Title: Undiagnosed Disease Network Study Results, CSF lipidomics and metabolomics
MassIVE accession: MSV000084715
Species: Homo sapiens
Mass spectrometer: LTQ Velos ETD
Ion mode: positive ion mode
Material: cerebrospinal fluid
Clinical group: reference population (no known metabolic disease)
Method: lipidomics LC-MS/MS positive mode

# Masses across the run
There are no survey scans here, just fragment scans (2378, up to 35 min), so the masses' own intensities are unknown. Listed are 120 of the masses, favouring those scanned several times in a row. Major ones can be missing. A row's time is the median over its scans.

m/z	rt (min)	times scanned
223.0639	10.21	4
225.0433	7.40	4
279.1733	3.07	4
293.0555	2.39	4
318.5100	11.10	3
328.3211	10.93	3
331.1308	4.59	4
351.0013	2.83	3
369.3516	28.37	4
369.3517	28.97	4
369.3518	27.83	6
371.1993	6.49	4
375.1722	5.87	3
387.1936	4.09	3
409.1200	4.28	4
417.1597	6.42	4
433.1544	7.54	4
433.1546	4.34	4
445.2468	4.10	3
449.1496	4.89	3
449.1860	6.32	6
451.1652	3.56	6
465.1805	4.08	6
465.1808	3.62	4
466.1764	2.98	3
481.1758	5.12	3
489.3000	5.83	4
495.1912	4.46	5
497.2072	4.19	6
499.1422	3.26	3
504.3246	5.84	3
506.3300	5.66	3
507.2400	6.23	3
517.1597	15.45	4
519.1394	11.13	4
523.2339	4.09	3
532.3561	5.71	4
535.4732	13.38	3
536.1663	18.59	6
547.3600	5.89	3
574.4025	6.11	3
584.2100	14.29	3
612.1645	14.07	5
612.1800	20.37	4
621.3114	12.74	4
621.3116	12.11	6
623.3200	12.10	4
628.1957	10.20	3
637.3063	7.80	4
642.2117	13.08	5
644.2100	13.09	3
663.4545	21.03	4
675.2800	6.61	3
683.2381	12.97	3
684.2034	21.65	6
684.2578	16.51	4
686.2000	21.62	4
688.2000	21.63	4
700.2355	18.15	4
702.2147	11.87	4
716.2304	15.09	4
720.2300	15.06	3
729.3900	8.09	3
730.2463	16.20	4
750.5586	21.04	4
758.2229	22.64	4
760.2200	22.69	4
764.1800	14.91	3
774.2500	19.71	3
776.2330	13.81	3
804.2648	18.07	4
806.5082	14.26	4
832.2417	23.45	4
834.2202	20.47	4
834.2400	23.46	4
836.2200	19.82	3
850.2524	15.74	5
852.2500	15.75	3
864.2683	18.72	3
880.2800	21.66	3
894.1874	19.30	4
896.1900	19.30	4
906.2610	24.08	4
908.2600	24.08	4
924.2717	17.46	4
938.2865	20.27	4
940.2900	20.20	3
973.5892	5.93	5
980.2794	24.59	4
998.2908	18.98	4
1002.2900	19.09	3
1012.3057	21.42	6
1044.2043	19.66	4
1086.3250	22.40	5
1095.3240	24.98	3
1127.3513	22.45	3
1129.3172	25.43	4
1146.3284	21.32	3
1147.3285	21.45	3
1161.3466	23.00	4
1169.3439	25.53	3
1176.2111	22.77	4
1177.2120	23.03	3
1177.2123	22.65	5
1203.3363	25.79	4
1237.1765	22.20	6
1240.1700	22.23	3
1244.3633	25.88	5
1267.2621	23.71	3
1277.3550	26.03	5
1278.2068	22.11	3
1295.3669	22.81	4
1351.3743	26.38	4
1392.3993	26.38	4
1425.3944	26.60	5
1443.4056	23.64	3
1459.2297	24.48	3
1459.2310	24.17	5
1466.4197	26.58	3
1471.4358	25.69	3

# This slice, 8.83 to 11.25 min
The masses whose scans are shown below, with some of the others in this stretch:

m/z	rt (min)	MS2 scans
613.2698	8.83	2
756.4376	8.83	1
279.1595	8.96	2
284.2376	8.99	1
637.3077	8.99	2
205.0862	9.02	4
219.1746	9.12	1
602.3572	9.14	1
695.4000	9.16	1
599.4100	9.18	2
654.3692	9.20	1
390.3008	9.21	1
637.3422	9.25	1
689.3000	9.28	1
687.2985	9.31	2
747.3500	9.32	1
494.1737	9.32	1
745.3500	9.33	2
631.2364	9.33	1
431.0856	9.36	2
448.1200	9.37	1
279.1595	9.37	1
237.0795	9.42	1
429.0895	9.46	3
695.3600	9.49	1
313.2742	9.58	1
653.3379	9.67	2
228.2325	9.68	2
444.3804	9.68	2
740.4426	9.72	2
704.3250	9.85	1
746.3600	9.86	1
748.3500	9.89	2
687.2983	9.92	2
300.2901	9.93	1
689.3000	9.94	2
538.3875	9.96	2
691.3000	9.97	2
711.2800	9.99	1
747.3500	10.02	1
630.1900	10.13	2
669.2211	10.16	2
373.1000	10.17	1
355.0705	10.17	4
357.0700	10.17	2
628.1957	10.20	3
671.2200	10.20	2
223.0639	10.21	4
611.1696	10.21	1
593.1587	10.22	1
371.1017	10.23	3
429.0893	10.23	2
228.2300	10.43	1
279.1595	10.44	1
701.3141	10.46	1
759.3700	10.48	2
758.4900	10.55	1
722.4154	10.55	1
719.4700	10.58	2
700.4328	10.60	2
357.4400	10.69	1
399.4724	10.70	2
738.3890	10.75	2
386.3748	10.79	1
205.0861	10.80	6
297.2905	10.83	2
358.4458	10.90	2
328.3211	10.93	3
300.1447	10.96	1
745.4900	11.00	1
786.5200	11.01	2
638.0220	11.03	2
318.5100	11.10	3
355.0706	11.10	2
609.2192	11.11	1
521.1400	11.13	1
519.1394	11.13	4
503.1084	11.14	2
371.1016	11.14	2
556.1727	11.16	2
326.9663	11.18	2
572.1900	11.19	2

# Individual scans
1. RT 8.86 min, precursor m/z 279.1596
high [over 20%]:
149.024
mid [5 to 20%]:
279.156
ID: [M+H]+ of C16H22O4; a weak lead is Dibutyl phthalate, CCCCOC(=O)c1ccccc1C(=O)OCCCC or something close to it. Likely class: Benzene and substituted derivatives.
Assigned peaks:
  149.024 C8H5O3+ loss of C8H18O

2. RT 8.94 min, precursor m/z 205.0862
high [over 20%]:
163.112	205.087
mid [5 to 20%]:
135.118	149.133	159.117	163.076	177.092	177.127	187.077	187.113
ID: Best ion formula, uncertain: C12H13O3+. This scan alone may not settle the call.

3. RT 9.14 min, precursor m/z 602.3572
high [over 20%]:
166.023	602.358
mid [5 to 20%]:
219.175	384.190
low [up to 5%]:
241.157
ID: Likely Cn1c(=O)n(Cc2cc(C(C)(C)C)c(O)c(C(C)(C)C)c2)c(=O)n(Cc2cc(C(C)(C)C)c(O)c(C(C)(C)C)c2)c1=O (C34H49N3O5, [M+Na]+). Likely class: Benzene and substituted derivatives.
Assigned peaks:
  602.358 precursor
  384.190 C19H27N3NaO4+
  241.157 C15H22NaO+
  219.175 C15H23O+ (*Cc1cc(C(C)(C)C)c(O)c(C(C)(C)C)c1)
  166.023 C4H5N3NaO3+
Structure candidates for C34H49N3O5 [M+Na]+, most likely first:
  Cn1c(=O)n(Cc2cc(C(C)(C)C)c(O)c(C(C)(C)C)c2)c(=O)n(Cc2cc(C(C)(C)C)c(O)c(C(C)(C)C)c2)c1=O, p=0.77
  not listed, p=0.23

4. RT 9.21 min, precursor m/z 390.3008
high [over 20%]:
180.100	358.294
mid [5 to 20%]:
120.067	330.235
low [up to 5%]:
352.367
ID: Best ion formula, uncertain: C24H40NO3+. Much of the strong signal is not assigned to this ion.

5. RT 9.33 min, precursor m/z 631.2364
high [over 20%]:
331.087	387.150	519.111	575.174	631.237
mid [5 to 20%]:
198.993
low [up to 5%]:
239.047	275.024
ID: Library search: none. Tentative formulas, best first: C36H41O6P2+ 0.15. Losses from the precursor: C4H8 to 575.174.

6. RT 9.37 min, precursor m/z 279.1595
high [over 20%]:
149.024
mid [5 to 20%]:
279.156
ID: Likely formula C16H22O4 ([M+H]+, ion C16H23O4+). Likely class: Benzene and substituted derivatives.
Assigned peaks:
  149.024 C8H5O3+ loss of C8H18O

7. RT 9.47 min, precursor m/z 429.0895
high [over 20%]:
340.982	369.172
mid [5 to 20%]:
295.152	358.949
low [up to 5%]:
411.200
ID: Reads as siloxane background ion. This scan alone may not settle the call.

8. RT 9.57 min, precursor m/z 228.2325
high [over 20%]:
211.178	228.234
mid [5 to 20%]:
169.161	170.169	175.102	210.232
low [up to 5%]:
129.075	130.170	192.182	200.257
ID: Best ion formula, uncertain: C14H30NO+. This scan alone may not settle the call.

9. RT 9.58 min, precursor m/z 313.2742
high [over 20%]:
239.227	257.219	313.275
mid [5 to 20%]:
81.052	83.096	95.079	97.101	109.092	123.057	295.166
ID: Best ion formula, uncertain: C19H37O3+. Much of the strong signal is not assigned to this ion.

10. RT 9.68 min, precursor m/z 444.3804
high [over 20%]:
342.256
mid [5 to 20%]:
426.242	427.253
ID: Best ion formula, uncertain: C24H50N3O4+. This scan alone may not settle the call. Much of the strong signal is not assigned to this ion.

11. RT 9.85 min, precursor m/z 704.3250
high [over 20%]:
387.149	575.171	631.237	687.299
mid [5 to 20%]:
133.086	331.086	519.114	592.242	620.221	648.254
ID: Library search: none. Tentative formulas, best first: C31H50N3O15+ 0.53. If C31H50N3O15+: fragments: 687.299 C31H47N2O15+, 631.237 C27H39N2O15+, 592.242 C29H38NO12+, 575.171 C23H31N2O15+, 133.086 C6H13O3+. Losses from the precursor: NH3 to 687.299.

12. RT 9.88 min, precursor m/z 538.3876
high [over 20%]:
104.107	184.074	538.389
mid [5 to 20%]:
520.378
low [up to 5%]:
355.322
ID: Level 3: LPC 19:0 | C27H56NO7P | [M+H]+. Branching and the place of the chain on the backbone are not determined.
Assigned peaks:
  538.389 precursor
  520.378 C27H55NO6P+ loss of H2O
  184.074 C5H15NO4P+
  104.107 C5H14NO+

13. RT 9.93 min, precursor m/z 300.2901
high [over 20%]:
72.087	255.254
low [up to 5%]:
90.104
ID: The ion is C18H38NO2+.

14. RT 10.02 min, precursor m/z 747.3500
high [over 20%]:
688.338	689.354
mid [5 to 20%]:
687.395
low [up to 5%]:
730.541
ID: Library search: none. Tentative formulas, best first: C41H51N2O11+ 0.08.

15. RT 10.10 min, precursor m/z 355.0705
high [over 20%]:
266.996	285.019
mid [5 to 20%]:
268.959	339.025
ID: Reads as siloxane background ion. This scan alone may not settle the call.

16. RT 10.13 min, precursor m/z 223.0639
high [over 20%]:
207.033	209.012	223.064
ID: Reads as siloxane background ion.

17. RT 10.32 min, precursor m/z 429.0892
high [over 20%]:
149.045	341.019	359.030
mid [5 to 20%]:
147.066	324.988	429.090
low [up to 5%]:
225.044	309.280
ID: Reads as siloxane background ion.

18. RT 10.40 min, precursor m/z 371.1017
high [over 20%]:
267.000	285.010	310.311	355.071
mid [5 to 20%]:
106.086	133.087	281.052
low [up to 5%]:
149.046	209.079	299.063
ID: Reads as siloxane background ion. This scan alone may not settle the call.

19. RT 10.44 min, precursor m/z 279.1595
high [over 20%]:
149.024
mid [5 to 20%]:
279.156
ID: Likely formula C16H22O4 ([M+H]+, ion C16H23O4+). Likely class: Benzene and substituted derivatives.
Assigned peaks:
  279.156 precursor
  149.024 C8H5O3+ loss of C8H18O

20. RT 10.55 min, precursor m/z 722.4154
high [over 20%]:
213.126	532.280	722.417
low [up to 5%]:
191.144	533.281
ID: [M+Na]+ of C42H57N3O6; best candidate, uncertain: Antioxidant TH-1790, Cc1cc(C(C)(C)C)c(O)c(C)c1Cn1c(=O)n(Cc2c(C)cc(C(C)(C)C)c(O)c2C)c(=O)n(Cc2c(C)cc(C(C)(C)C)c(O)c2C)c1=O. Likely class: Benzene and substituted derivatives.
Assigned peaks:
  722.417 precursor
  213.126 C13H18NaO+
  191.144 C13H19O+
Structure candidates for C42H57N3O6 [M+Na]+, most likely first:
  Antioxidant TH-1790, Cc1cc(C(C)(C)C)c(O)c(C)c1Cn1c(=O)n(Cc2c(C)cc(C(C)(C)C)c(O)c2C)c(=O)n(Cc2c(C)cc(C(C)(C)C)c(O)c2C)c1=O, p=0.57
  CCc1cc(Cn2c(=O)n(Cc3cc(CC)c(O)c(C(C)(C)C)c3)c(=O)n(Cc3cc(CC)c(O)c(C(C)(C)C)c3)c2=O)cc(C(C)(C)C)c1O, p=0.04
  CC(C)c1cc(Cn2c(=O)n(Cc3cc(C(C)C)c(O)c(C(C)C)c3)c(=O)n(Cc3cc(C(C)C)c(O)c(C(C)C)c3)c2=O)cc(C(C)C)c1O, p=0.04
  not listed, p=0.35

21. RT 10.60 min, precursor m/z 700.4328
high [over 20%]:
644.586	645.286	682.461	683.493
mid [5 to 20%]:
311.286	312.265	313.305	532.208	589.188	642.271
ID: Appears at about the same time as scan 20, and together they fit one molecule, C42H57N3O6, as [M+Na]+ there and [M+H]+ here. The ion is then C42H58N3O6+.

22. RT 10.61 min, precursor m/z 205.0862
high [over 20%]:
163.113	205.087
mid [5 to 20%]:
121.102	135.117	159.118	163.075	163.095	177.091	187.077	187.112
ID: Best ion formula, uncertain: C12H13O3+.

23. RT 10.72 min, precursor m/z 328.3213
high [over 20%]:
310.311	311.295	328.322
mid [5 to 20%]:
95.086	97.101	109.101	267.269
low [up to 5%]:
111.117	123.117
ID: Likely NAE 18:0, CCCCCCCCCCCCCCCCCC(=O)NCCO or a close isomer (C20H41NO2, [M+H]+). Likely class: Organonitrogen compounds.
Assigned peaks:
  328.322 precursor
  311.295 C20H39O2+ loss of NH3
  310.311 C20H40NO+ loss of H2O
  267.269 C18H35O+ loss of C2H7NO
  123.117 C9H15+
  109.101 C8H13+
  97.101 C7H13+
  95.086 C7H11+

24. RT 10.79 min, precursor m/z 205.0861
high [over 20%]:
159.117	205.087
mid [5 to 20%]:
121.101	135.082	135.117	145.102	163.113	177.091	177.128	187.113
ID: Best ion formula, uncertain: C12H13O3+. This scan alone may not settle the call.

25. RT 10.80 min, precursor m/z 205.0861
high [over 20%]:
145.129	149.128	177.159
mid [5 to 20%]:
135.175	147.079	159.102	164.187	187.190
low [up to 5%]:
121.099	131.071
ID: Best ion formula, uncertain: C12H13O3+. This scan alone may not settle the call. Much of the strong signal is not assigned to this ion.

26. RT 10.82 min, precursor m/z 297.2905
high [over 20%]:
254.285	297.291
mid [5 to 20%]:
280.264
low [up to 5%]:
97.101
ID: [M+H]+ of C18H36N2O; a weak lead is [(Z)-heptadec-8-enyl]urea, CCCCCCCCC=CCCCCCCCNC(N)=O or something close to it. Likely class: Carboximidic acids and derivatives.
Assigned peaks:
  297.291 precursor
  280.264 C18H34NO+ loss of NH3
  254.285 C17H36N+ loss of HNCO

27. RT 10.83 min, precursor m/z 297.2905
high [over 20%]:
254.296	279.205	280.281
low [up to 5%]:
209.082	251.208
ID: The ion is C18H37N2O+. This scan alone may not settle the call. Much of the strong signal is not assigned to this ion.

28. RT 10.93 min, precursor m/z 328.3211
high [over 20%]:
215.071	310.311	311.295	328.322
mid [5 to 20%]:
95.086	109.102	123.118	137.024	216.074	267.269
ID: [M+H]+ of C20H41NO2; a weak lead is NAE 18:0, CCCCCCCCCCCCCCCCCC(=O)NCCO or something close to it. Likely class: Organonitrogen compounds.
Assigned peaks:
  328.322 precursor
  311.295 C20H39O2+ loss of NH3
  310.311 C20H40NO+ loss of H2O
  267.269 C18H35O+ loss of C2H7NO
  123.118 C9H15+
  109.102 C8H13+
  95.086 C7H11+

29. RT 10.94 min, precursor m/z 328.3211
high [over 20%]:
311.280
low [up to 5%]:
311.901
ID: The ion is C20H42NO2+.

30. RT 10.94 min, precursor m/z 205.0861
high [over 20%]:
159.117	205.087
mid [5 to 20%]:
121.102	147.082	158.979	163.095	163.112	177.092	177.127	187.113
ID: Best ion formula, uncertain: C12H13O3+. This scan alone may not settle the call.

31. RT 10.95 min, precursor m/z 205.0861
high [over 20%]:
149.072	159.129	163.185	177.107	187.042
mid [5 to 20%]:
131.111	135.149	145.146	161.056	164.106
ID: Best ion formula, uncertain: C12H13O3+. This scan alone may not settle the call. Much of the strong signal is not assigned to this ion.

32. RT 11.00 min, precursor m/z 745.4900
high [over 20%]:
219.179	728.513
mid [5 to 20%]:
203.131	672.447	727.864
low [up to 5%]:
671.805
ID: Best ion formula, uncertain: C44H65N4O6+. Another ion of the same compound would help confirm this. Much of the strong signal is not assigned to this ion.

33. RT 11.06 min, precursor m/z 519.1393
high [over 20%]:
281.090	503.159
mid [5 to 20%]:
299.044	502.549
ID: Reads as siloxane background ion. This scan alone may not settle the call.

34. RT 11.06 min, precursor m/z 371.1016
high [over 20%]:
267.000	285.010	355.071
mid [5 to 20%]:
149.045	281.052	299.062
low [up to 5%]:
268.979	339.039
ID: Reads as siloxane background ion. This scan alone may not settle the call.

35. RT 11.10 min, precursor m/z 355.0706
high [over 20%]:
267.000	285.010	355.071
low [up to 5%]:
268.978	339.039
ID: Reads as siloxane background ion.

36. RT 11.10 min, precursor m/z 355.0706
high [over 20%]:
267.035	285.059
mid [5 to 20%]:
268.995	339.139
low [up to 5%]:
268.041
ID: Reads as siloxane background ion. This scan alone may not settle the call.

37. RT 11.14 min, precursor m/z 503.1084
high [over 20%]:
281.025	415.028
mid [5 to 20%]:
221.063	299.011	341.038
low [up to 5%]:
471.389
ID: Reads as siloxane background ion. This scan alone may not settle the call.

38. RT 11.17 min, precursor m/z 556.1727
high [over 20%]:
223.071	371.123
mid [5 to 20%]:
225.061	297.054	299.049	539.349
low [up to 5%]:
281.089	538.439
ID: Reads as siloxane background ion. This scan alone may not settle the call.

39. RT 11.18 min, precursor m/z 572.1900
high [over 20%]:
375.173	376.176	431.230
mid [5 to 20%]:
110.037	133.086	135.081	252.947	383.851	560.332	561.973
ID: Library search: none. Tentative formulas, best first: C25H35NO12P+ 0.15. Low-mass fragments fit 135.081 C9H11O+.

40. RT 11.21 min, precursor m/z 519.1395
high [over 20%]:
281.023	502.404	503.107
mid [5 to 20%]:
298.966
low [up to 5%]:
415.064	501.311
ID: Reads as siloxane background ion. This scan alone may not settle the call.

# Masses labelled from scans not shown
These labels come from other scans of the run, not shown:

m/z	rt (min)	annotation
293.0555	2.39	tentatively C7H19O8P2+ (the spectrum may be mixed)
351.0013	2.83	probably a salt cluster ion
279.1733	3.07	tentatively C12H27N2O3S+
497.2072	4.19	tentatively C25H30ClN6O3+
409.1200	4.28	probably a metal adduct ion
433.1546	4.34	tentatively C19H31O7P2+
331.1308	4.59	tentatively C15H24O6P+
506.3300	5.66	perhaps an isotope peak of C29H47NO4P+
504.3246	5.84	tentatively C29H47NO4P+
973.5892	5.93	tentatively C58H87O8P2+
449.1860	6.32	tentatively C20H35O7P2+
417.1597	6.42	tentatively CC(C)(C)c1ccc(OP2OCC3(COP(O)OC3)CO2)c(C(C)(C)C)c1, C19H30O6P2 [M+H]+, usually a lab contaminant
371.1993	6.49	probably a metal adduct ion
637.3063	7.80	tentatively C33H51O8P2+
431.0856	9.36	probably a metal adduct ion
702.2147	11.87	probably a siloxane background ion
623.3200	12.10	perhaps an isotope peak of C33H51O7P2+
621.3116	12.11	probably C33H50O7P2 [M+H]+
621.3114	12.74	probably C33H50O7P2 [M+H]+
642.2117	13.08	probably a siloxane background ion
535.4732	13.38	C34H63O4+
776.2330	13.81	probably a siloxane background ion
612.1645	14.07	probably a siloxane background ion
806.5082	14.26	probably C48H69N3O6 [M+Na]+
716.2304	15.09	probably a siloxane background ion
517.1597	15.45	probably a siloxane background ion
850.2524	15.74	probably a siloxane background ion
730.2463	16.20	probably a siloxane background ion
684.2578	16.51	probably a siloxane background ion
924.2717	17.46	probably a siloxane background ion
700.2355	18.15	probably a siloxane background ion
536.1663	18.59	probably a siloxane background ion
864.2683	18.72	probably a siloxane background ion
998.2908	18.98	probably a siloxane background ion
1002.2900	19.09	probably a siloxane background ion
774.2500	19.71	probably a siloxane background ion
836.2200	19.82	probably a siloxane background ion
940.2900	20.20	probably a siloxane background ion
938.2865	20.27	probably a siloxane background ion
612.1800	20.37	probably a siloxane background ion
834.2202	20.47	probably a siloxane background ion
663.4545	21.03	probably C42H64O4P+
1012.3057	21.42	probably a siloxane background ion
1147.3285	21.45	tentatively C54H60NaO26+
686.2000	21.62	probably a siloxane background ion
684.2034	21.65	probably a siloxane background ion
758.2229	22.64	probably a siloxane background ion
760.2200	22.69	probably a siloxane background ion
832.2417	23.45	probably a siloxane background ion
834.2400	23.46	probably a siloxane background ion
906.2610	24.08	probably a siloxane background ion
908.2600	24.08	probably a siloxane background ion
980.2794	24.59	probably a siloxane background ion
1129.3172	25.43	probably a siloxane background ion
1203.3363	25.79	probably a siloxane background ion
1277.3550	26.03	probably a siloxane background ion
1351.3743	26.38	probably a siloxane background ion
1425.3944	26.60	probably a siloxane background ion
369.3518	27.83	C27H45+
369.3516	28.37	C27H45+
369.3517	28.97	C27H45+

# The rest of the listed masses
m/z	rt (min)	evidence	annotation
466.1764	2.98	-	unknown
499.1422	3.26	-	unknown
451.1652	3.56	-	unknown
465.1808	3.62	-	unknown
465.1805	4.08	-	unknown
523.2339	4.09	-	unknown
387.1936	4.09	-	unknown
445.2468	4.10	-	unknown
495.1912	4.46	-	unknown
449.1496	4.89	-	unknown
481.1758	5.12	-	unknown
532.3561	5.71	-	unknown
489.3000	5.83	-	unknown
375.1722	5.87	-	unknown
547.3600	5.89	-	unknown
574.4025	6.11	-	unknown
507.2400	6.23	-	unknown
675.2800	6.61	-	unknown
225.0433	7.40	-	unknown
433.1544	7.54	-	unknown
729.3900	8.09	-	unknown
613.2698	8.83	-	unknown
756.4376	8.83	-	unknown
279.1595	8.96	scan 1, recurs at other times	tentatively Dibutyl phthalate or an isomer, C16H22O4 [M+H]+, usually a lab contaminant (perhaps background, or a peak's tail)
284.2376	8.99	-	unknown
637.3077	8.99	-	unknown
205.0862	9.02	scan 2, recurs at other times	tentatively C12H13O3+ (perhaps background, or a peak's tail)
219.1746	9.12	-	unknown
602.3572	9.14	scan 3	likely Cn1c(=O)n(Cc2cc(C(C)(C)C)c(O)c(C(C)(C)C)c2)c(=O)n(Cc2cc(C(C)(C)C)c(O)c(C(C)(C)C)c2)c1=O, C34H49N3O5 [M+Na]+, usually a lab contaminant
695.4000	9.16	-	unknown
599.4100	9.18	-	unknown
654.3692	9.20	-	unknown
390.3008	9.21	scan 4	tentatively C24H40NO3+ (the spectrum may be mixed)
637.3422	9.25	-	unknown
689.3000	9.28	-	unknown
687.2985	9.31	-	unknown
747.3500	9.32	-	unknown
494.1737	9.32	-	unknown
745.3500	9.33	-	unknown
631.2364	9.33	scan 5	unknown
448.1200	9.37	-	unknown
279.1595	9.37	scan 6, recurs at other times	probably C16H22O4 [M+H]+ (perhaps background, or a peak's tail)
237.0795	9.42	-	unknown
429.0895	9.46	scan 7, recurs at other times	probably a siloxane background ion (perhaps background, or a peak's tail)
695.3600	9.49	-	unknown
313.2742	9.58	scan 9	tentatively C19H37O3+ (the spectrum may be mixed)
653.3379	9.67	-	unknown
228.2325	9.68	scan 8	tentatively C14H30NO+
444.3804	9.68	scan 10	tentatively C24H50N3O4+ (the spectrum may be mixed)
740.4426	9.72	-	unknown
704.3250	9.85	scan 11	unknown
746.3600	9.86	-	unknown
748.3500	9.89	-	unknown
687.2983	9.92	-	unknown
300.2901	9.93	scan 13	probably C18H38NO2+
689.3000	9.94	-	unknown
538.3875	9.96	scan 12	LPC 19:0, C27H56NO7P [M+H]+
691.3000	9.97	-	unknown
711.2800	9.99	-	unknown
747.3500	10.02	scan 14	unknown
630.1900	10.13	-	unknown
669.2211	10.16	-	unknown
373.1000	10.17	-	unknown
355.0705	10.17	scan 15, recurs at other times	probably a siloxane background ion (perhaps background, or a peak's tail)
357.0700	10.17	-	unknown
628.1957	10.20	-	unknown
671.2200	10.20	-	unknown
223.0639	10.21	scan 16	probably a siloxane background ion
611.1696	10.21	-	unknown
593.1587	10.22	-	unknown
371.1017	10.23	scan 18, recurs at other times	probably a siloxane background ion (perhaps background, or a peak's tail)
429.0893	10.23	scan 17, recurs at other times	probably a siloxane background ion (perhaps background, or a peak's tail)
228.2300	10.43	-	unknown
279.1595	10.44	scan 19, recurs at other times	probably C16H22O4 [M+H]+ (perhaps background, or a peak's tail)
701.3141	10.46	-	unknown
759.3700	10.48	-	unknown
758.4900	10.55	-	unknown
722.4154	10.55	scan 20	tentatively Antioxidant TH-1790, C42H57N3O6 [M+Na]+, usually a lab contaminant
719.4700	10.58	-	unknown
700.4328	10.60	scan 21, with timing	probably [M+H]+ of the molecule that gives 722.4154 (tentatively Antioxidant TH-1790), usually a lab contaminant
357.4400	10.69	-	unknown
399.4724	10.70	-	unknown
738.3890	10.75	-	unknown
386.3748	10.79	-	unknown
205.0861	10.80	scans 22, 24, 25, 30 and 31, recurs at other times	tentatively C12H13O3+ (perhaps background, or a peak's tail)
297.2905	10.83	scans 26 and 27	tentatively [(Z)-heptadec-8-enyl]urea or an isomer, C18H36N2O [M+H]+
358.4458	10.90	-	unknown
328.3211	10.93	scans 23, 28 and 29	likely NAE 18:0 or an isomer, C20H41NO2 [M+H]+
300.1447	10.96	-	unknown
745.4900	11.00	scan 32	tentatively C44H65N4O6+ (the spectrum may be mixed)
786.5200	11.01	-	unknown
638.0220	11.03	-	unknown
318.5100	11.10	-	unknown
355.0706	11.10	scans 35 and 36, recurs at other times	probably a siloxane background ion (perhaps background, or a peak's tail)
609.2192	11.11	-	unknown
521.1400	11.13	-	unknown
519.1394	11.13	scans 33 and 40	probably a siloxane background ion
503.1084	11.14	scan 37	probably a siloxane background ion
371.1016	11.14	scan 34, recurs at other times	probably a siloxane background ion (perhaps background, or a peak's tail)
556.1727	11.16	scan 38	probably a siloxane background ion
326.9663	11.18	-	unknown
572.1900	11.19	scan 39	unknown
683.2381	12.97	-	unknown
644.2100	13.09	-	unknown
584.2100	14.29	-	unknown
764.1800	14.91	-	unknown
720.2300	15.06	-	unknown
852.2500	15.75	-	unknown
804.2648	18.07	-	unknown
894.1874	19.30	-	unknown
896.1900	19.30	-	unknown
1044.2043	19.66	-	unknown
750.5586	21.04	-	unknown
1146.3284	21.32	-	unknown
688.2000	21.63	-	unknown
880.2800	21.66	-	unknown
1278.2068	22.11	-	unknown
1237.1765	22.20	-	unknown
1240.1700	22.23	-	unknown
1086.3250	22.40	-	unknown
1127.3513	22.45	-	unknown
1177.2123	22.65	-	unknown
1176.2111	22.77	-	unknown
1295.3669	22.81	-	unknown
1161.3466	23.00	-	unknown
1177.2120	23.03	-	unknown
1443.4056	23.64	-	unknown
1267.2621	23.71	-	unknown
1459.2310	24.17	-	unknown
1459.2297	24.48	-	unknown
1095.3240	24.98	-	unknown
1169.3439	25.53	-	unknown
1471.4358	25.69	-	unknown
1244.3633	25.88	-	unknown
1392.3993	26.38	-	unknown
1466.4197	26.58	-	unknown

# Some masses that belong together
- At 10.55 min, 2 masses probably come from one molecule, tentatively Antioxidant TH-1790 (C42H57N3O6), usually a lab contaminant: 722.4154 [M+Na]+ and 700.4328 [M+H]+.